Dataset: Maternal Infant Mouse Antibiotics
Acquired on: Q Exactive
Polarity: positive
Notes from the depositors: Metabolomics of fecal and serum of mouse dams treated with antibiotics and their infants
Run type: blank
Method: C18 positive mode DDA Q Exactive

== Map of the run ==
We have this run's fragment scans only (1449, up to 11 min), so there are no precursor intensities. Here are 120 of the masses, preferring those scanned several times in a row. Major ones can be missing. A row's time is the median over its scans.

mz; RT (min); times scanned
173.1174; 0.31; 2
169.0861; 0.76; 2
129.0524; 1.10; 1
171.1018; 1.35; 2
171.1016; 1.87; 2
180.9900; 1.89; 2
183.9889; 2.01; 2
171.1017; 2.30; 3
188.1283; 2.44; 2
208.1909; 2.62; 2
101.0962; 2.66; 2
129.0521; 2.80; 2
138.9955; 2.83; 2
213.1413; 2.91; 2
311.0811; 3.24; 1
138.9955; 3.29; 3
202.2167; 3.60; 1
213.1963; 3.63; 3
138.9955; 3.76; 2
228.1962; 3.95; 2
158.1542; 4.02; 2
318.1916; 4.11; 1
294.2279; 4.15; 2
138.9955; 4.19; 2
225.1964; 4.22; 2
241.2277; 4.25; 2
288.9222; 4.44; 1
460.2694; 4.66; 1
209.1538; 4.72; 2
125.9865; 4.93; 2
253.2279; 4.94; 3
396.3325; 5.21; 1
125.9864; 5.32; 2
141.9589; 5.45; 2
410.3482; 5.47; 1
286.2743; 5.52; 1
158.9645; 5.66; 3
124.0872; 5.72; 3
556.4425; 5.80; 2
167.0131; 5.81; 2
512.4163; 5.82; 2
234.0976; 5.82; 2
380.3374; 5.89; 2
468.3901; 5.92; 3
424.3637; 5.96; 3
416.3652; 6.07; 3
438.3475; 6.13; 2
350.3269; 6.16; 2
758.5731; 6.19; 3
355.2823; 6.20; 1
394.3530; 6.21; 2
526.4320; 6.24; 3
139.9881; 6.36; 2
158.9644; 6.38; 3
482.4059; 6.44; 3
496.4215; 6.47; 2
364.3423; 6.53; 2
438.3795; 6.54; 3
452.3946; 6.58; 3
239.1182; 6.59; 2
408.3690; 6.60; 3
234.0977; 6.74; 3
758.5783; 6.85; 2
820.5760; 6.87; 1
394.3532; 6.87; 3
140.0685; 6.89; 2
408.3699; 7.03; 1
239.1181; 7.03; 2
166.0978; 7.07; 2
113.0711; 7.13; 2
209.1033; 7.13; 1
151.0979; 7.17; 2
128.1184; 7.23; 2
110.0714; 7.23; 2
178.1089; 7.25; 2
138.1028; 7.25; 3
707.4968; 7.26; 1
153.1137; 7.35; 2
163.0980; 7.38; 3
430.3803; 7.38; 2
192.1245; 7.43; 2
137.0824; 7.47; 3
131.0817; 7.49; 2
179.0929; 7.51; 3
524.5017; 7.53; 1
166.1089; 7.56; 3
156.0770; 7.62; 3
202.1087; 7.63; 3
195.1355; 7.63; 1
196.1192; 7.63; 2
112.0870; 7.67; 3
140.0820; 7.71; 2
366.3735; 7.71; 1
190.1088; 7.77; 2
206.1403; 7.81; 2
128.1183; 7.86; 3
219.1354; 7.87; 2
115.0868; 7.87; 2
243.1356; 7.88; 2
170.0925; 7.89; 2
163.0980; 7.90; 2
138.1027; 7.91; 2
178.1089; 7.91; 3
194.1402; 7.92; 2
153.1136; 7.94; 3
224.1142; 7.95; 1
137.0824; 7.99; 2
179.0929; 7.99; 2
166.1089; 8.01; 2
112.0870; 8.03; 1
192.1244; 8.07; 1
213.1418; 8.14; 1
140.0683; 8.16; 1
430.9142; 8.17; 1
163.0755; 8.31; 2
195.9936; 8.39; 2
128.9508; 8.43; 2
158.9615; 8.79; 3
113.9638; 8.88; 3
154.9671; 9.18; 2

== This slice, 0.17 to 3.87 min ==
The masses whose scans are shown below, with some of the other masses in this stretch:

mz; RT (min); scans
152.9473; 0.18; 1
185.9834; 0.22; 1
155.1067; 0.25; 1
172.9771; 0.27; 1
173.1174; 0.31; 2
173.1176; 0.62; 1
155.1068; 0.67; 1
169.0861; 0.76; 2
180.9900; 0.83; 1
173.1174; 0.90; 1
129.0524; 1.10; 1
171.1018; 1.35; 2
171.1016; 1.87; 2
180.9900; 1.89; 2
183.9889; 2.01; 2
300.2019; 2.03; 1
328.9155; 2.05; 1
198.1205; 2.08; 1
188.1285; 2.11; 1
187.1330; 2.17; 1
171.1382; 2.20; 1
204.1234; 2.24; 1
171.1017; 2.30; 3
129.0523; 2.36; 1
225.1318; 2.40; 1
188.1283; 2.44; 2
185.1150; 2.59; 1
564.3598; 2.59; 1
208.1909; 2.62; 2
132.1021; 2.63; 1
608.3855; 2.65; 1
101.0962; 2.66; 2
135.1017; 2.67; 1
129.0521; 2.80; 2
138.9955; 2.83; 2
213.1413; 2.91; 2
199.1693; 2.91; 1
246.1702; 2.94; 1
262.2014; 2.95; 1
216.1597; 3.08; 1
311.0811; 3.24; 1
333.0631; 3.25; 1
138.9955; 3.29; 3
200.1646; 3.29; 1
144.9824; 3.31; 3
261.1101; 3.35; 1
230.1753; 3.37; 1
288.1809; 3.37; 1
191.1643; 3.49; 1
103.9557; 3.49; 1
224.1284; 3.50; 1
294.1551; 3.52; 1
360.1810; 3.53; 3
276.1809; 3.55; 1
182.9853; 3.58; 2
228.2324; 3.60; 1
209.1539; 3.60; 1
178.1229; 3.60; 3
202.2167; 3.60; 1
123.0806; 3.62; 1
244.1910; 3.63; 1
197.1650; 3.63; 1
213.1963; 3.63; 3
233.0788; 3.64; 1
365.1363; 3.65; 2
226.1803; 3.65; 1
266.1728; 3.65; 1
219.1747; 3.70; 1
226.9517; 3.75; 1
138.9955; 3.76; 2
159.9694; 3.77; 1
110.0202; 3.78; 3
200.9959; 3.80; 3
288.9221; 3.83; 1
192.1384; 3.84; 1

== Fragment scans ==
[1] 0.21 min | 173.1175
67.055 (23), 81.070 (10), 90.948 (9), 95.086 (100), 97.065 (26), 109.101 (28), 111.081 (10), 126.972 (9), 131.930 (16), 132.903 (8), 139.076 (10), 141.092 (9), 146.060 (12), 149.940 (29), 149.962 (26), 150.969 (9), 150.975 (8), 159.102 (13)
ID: Ion C9H17O3+, likely [M+H]+ of C9H16O3; structure open. Estimated probability 0.96.
Assigned peaks:
- 67.055 = C5H7+
- 81.070 = C6H9+ loss of C3H8O3
- 95.086 = C7H11+ loss of C2H6O3
- 97.065 = C6H9O+ loss of C3H8O2
- 109.101 = C8H13+ loss of CH2O2 + H2O
- 111.081 = C7H11O+ loss of C2H6O2
- 139.076 = C8H11O2+
- 141.092 = C8H13O2+ loss of CH4O
- 159.102 = C8H15O3+ loss of CH2

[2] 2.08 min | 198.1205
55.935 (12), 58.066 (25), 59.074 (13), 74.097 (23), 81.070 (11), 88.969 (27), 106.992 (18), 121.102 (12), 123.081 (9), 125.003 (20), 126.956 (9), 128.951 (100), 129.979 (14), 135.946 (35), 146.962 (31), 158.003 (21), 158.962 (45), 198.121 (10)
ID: Small ions: 121.102 C9H13+, 74.097 C4H12N+, 58.066 C3H8N+.

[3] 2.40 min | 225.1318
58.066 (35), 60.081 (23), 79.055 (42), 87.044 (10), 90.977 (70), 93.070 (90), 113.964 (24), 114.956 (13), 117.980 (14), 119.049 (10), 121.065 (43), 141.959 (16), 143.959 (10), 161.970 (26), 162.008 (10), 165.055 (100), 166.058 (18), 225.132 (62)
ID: Ion formula probably C12H18NO3+. What was isolated is the M+1 isotope of that ion. Estimated probability 0.89.

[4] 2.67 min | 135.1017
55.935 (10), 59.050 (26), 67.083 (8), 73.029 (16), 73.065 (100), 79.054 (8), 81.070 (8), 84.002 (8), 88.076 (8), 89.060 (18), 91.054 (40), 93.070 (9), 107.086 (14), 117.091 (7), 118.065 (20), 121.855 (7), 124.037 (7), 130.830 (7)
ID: Ion formula probably C6H15O3+. Possibly formed in the source. Estimated probability 0.79.
Assigned peaks:
- 59.050 = C3H7O+ loss of C3H8O2
- 73.029 = C3H5O2+
- 73.065 = C4H9O+ loss of C2H6O2
- 81.070 = C6H9+ loss of 3 H2O
- 89.060 = C4H9O2+ loss of C2H6O
- 117.091 = C6H13O2+ loss of H2O

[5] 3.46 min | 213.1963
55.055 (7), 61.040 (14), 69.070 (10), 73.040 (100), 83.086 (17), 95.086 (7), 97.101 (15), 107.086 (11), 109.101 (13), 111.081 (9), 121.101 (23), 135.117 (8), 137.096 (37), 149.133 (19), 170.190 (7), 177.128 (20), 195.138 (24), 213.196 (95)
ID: Ion C12H25N2O+, likely [M+H]+ of C12H24N2O; structure open. Estimated probability 0.84.
Assigned peaks:
- 55.055 = C4H7+
- 69.070 = C5H9+
- 73.040 = C2H5N2O+
- 83.086 = C6H11+
- 95.086 = C7H11+
- 97.101 = C7H13+
- 107.086 = C8H11+
- 109.101 = C8H13+
- 111.081 = C7H11O+
- 121.101 = C9H13+
- 135.117 = C10H15+
- 149.133 = C11H17+
- 170.190 = C11H24N+ loss of HNCO
- 213.196 = precursor

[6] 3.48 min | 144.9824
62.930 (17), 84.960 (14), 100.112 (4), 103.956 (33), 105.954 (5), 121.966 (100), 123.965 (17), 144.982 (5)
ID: Likely inorganic or metal-containing ion. Estimated probability 0.80.

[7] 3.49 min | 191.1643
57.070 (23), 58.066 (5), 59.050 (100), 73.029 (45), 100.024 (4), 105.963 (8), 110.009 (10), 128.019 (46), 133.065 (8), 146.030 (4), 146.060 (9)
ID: Ion C10H23O3+, likely [M+H]+ of C10H22O3; structure open. Estimated probability 0.86.
Assigned peaks:
- 57.070 = C4H9+
- 59.050 = C3H7O+
- 73.029 = C3H5O2+

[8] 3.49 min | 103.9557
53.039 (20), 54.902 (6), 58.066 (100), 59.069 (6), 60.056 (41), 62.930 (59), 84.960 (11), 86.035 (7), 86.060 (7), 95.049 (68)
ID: No annotation.

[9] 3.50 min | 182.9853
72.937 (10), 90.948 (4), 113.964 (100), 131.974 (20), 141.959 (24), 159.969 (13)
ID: Likely inorganic or metal-containing ion. Estimated probability 0.80.

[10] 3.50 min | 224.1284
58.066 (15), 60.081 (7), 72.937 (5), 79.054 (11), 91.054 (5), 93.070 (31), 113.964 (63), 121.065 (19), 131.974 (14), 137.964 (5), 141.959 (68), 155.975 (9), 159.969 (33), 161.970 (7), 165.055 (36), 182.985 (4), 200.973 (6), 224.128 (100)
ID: The ion is C12H18NO3+. This scan alone may not settle the call.

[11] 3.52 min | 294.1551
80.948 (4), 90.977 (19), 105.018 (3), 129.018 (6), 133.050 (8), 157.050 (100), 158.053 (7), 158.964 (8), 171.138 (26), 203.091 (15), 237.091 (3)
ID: Likely Triethyl citrate, CCOC(=O)CC(O)(CC(=O)OCC)C(=O)OCC (C12H20O7, [M+NH4]+). Estimated probability 0.87.
Chance of each structure for C12H20O7 [M+NH4]+:
- Triethyl citrate, CCOC(=O)CC(O)(CC(=O)OCC)C(=O)OCC 0.87
- none of these 0.13
Assigned peaks:
- 129.018 = C5H5O4+
- 133.050 = C5H9O4+
- 157.050 = C7H9O4+
- 171.138 = C10H19O2+
- 203.091 = C9H15O5+ loss of C3H9NO2

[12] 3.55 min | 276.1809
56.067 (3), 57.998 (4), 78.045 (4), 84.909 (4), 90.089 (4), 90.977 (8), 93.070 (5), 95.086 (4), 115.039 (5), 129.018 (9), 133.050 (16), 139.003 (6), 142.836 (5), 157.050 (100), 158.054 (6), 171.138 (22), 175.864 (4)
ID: Ion formula probably C13H26NO5+. This scan alone may not settle the call. Some main peaks are unassigned, so the spectrum may be mixed.

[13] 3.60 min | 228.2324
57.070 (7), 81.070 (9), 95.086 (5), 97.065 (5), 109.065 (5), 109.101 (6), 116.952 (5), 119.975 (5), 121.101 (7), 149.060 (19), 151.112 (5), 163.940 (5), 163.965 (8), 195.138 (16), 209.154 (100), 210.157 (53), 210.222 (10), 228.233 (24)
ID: Ion formula probably C14H30NO+. Some main peaks are unassigned, so the spectrum may be mixed.

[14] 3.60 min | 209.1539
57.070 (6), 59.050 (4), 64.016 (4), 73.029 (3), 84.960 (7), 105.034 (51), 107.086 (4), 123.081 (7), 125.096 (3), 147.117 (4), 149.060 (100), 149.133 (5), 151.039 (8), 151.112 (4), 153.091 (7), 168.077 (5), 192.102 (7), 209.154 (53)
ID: Ion formula probably C13H21O2+.

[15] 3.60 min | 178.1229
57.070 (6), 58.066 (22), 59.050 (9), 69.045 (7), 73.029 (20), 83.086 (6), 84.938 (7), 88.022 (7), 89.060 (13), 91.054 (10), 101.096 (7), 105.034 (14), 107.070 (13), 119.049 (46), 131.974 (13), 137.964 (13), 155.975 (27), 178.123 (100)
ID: Ion C11H16NO+, likely [M+H]+ of C11H15NO; structure open.

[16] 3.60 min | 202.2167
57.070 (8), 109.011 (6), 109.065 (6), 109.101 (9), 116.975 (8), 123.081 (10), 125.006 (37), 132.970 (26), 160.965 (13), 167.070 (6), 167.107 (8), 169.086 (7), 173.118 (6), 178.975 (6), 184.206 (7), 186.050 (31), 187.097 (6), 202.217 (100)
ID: Ion formula probably C12H28NO+.

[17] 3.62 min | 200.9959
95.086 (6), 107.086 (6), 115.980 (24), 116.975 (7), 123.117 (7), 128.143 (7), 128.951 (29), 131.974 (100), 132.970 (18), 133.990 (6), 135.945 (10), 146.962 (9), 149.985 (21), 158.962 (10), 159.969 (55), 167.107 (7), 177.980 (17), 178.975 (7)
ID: Likely inorganic or metal-containing ion. Estimated probability 0.80.

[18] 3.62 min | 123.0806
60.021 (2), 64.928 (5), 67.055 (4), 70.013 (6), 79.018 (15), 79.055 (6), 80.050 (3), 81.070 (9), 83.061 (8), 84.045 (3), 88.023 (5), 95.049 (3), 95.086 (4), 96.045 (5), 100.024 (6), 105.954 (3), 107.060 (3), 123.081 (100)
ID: Ion formula probably C8H11O+.

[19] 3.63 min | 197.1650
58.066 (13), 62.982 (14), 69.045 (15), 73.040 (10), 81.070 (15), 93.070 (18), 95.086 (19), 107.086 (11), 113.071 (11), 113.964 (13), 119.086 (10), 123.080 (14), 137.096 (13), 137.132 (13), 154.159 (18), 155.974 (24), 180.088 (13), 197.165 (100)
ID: Ion formula probably C11H21N2O+. Estimated probability 0.52.
Assigned peaks:
- 58.066 = C3H8N+
- 69.045 = C3H5N2+
- 73.040 = C2H5N2O+
- 81.070 = C6H9+
- 93.070 = C7H9+
- 95.086 = C7H11+
- 107.086 = C8H11+ loss of C3H10N2O
- 113.071 = C5H9N2O+ loss of C6H12
- 119.086 = C9H11+
- 123.080 = C8H11O+ loss of C3H10N2
- 137.096 = C9H13O+ loss of C2H8N2
- 137.132 = C10H17+ loss of CH4N2O
- 154.159 = C10H20N+ loss of HNCO
- 197.165 = precursor

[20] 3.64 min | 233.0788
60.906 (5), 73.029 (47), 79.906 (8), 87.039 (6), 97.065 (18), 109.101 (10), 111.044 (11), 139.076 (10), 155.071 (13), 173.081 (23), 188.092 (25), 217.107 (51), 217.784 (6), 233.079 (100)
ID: Small ions: 109.101 C8H13+, 73.029 C3H5O2+.

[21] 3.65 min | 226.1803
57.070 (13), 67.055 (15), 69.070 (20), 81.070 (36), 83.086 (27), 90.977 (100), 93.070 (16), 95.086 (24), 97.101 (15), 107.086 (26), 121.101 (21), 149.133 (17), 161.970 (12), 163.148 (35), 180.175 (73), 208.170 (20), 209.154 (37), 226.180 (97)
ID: The ion is C13H24NO2+. Estimated probability 0.98.
Assigned peaks:
- 57.070 = C4H9+
- 67.055 = C5H7+
- 69.070 = C5H9+
- 81.070 = C6H9+
- 83.086 = C6H11+
- 93.070 = C7H9+
- 95.086 = C7H11+
- 97.101 = C7H13+
- 107.086 = C8H11+
- 121.101 = C9H13+
- 149.133 = C11H17+ loss of C2H7NO2
- 163.148 = C12H19+ loss of CH5NO2
- 180.175 = C12H22N+ loss of CH2O2
- 208.170 = C13H22NO+ loss of H2O
- 209.154 = C13H21O2+ loss of NH3
- 226.180 = precursor

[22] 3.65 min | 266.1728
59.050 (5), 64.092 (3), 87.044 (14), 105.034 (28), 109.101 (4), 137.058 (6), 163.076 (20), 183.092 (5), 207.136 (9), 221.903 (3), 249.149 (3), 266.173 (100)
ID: Small ions: 109.101 C8H13+, 87.044 C4H7O2+, 59.050 C3H7O+.

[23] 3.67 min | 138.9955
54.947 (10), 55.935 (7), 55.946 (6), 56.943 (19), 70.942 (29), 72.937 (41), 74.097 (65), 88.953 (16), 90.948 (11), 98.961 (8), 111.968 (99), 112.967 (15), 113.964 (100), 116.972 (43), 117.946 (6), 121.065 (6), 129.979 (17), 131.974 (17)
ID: Likely inorganic or metal-containing ion. Estimated probability 0.80.

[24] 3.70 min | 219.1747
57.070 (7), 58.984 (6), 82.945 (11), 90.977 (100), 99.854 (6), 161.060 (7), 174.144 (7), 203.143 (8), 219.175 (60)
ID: Ion formula probably C15H23O+. Some main peaks are unassigned, so the spectrum may be mixed.

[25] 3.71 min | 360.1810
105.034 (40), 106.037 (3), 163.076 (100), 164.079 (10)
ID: Tentatively Di(propylene glycol) dibenzoate, CC(COCC(C)OC(=O)c1ccccc1)OC(=O)c1ccccc1 (C20H22O5, [M+NH4]+). Estimated probability 0.63.
Chance of each structure for C20H22O5 [M+NH4]+:
- Di(propylene glycol) dibenzoate, CC(COCC(C)OC(=O)c1ccccc1)OC(=O)c1ccccc1 0.63
- 2-(2-benzoyloxypropoxy)propyl benzoate, CC(COC(=O)c1ccccc1)OCC(C)OC(=O)c1ccccc1 0.14
- 2-(1-benzoyloxypropan-2-yloxy)propyl benzoate, CC(COC(=O)c1ccccc1)OC(C)COC(=O)c1ccccc1 0.06
- 3-(3-benzoyloxypropoxy)propyl benzoate, O=C(OCCCOCCCOC(=O)c1ccccc1)c1ccccc1 0.04
- none of these 0.13
Assigned peaks:
- 105.034 = C7H5O+
- 163.076 = C10H11O2+

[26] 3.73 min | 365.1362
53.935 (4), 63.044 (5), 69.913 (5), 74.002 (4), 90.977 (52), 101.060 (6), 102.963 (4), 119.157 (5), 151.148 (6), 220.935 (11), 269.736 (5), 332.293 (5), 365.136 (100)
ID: The ion is C20H22NaO5+. Another ion of the same compound would help confirm this.

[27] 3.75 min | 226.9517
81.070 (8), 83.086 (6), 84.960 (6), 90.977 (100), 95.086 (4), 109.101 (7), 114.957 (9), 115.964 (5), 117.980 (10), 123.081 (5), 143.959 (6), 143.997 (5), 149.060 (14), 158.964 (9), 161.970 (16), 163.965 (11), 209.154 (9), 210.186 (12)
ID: Likely salt cluster ion. This scan alone may not settle the call. Estimated probability 0.93.

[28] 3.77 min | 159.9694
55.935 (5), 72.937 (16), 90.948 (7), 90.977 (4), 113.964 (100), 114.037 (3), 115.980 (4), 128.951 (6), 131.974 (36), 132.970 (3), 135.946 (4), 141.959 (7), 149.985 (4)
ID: Likely inorganic or metal-containing ion. Estimated probability 0.80.

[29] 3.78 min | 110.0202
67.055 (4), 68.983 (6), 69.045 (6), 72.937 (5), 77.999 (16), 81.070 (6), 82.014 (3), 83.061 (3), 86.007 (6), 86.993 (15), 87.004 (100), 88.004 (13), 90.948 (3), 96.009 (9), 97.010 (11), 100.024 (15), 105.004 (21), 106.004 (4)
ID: Likely inorganic or metal-containing ion. Estimated probability 0.65.

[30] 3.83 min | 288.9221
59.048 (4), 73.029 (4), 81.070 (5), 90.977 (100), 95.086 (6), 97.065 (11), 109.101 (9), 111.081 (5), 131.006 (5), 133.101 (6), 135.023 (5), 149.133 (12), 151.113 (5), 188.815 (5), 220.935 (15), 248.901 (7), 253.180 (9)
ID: Likely inorganic or metal-containing ion. This scan alone may not settle the call. Estimated probability 0.78.

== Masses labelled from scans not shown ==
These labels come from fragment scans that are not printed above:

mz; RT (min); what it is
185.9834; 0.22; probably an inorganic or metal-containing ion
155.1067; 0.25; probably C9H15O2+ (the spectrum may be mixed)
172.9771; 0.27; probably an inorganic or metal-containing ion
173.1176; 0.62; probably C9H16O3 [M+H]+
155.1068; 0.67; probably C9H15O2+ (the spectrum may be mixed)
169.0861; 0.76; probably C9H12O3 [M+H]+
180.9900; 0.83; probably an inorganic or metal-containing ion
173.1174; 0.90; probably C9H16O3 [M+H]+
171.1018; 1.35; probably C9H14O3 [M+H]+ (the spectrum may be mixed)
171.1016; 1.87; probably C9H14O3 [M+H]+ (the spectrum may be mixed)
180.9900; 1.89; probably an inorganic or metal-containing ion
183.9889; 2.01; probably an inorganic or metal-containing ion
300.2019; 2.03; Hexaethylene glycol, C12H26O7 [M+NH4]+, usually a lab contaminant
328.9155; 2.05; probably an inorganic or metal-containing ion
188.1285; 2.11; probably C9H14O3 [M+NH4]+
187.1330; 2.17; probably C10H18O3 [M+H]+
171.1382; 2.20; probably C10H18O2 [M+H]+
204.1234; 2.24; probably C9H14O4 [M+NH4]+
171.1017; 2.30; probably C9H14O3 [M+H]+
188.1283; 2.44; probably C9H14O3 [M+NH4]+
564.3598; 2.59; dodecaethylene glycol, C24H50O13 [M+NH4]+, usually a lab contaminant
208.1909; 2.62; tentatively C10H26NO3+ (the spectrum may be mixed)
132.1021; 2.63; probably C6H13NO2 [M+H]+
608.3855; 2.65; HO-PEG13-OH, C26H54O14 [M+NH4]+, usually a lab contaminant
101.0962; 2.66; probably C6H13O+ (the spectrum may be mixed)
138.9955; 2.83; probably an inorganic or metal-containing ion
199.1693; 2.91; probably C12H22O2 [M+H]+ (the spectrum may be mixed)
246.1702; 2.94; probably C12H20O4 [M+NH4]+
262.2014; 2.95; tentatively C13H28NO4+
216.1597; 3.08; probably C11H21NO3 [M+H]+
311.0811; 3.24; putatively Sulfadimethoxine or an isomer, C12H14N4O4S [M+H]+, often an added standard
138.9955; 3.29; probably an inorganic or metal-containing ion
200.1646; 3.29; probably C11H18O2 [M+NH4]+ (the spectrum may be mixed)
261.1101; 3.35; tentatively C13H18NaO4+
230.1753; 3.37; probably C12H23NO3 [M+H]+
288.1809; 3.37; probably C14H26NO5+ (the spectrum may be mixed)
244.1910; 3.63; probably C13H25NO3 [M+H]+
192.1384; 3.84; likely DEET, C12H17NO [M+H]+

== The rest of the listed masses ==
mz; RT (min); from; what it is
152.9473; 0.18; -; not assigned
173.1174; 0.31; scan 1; probably C9H16O3 [M+H]+
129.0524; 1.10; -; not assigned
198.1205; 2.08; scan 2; not assigned
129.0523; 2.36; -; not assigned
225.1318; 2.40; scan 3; perhaps an isotope peak of C12H18NO3+
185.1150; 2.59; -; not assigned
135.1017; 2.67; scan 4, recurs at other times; tentatively C6H15O3+ (perhaps background, or a peak's tail)
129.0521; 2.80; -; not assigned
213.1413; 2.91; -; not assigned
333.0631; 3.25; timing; probably [M+Na]+ of the molecule that gives 311.0811 (putatively Sulfadimethoxine or an isomer), often an added standard
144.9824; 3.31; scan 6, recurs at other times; probably an inorganic or metal-containing ion (perhaps background, or a peak's tail)
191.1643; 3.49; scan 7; probably C10H22O3 [M+H]+
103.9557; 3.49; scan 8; not assigned
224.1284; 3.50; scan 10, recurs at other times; probably C12H18NO3+ (perhaps background, or a peak's tail)
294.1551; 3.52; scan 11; likely Triethyl citrate, C12H20O7 [M+NH4]+, usually a lab contaminant
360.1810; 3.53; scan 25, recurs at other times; tentatively Di(propylene glycol) dibenzoate, C20H22O5 [M+NH4]+, usually a lab contaminant (perhaps background, or a peak's tail)
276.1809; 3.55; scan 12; tentatively C13H26NO5+ (the spectrum may be mixed)
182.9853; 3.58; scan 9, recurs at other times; probably an inorganic or metal-containing ion (perhaps background, or a peak's tail)
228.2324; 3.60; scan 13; tentatively C14H30NO+ (the spectrum may be mixed)
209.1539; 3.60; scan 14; tentatively C13H21O2+
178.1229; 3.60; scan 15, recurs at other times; probably C11H15NO [M+H]+ (perhaps background, or a peak's tail)
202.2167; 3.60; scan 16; tentatively C12H28NO+
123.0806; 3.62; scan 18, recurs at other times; tentatively C8H11O+ (perhaps background, or a peak's tail)
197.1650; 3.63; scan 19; tentatively C11H21N2O+
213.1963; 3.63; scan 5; probably C12H24N2O [M+H]+
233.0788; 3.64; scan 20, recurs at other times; not assigned (perhaps background, or a peak's tail)
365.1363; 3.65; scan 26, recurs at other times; probably C20H22NaO5+ (perhaps background, or a peak's tail)
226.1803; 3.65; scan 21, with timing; probably [M+H-H2O]+ of the molecule that gives 244.1910 (C13H25NO3)
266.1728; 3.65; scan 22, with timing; probably [M+Na]+ of the molecule that gives 244.1910 (C13H25NO3)
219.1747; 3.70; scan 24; tentatively C15H23O+ (the spectrum may be mixed)
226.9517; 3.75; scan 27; probably a salt cluster ion
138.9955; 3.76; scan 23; probably an inorganic or metal-containing ion
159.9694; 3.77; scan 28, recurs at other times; probably an inorganic or metal-containing ion (perhaps background, or a peak's tail)
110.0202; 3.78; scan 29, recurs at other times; probably an inorganic or metal-containing ion (perhaps background, or a peak's tail)
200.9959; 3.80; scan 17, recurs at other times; probably an inorganic or metal-containing ion (perhaps background, or a peak's tail)
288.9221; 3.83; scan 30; probably an inorganic or metal-containing ion

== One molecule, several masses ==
- At 3.24 min, 2 masses probably come from one molecule, putatively Sulfadimethoxine or an isomer (C12H14N4O4S), often an added standard: 311.0811 [M+H]+ and 333.0631 [M+Na]+.
- At 3.63 min, 3 masses probably come from one molecule, C13H25NO3: 244.1910 [M+H]+, 266.1728 [M+Na]+ and 226.1803 [M+H-H2O]+.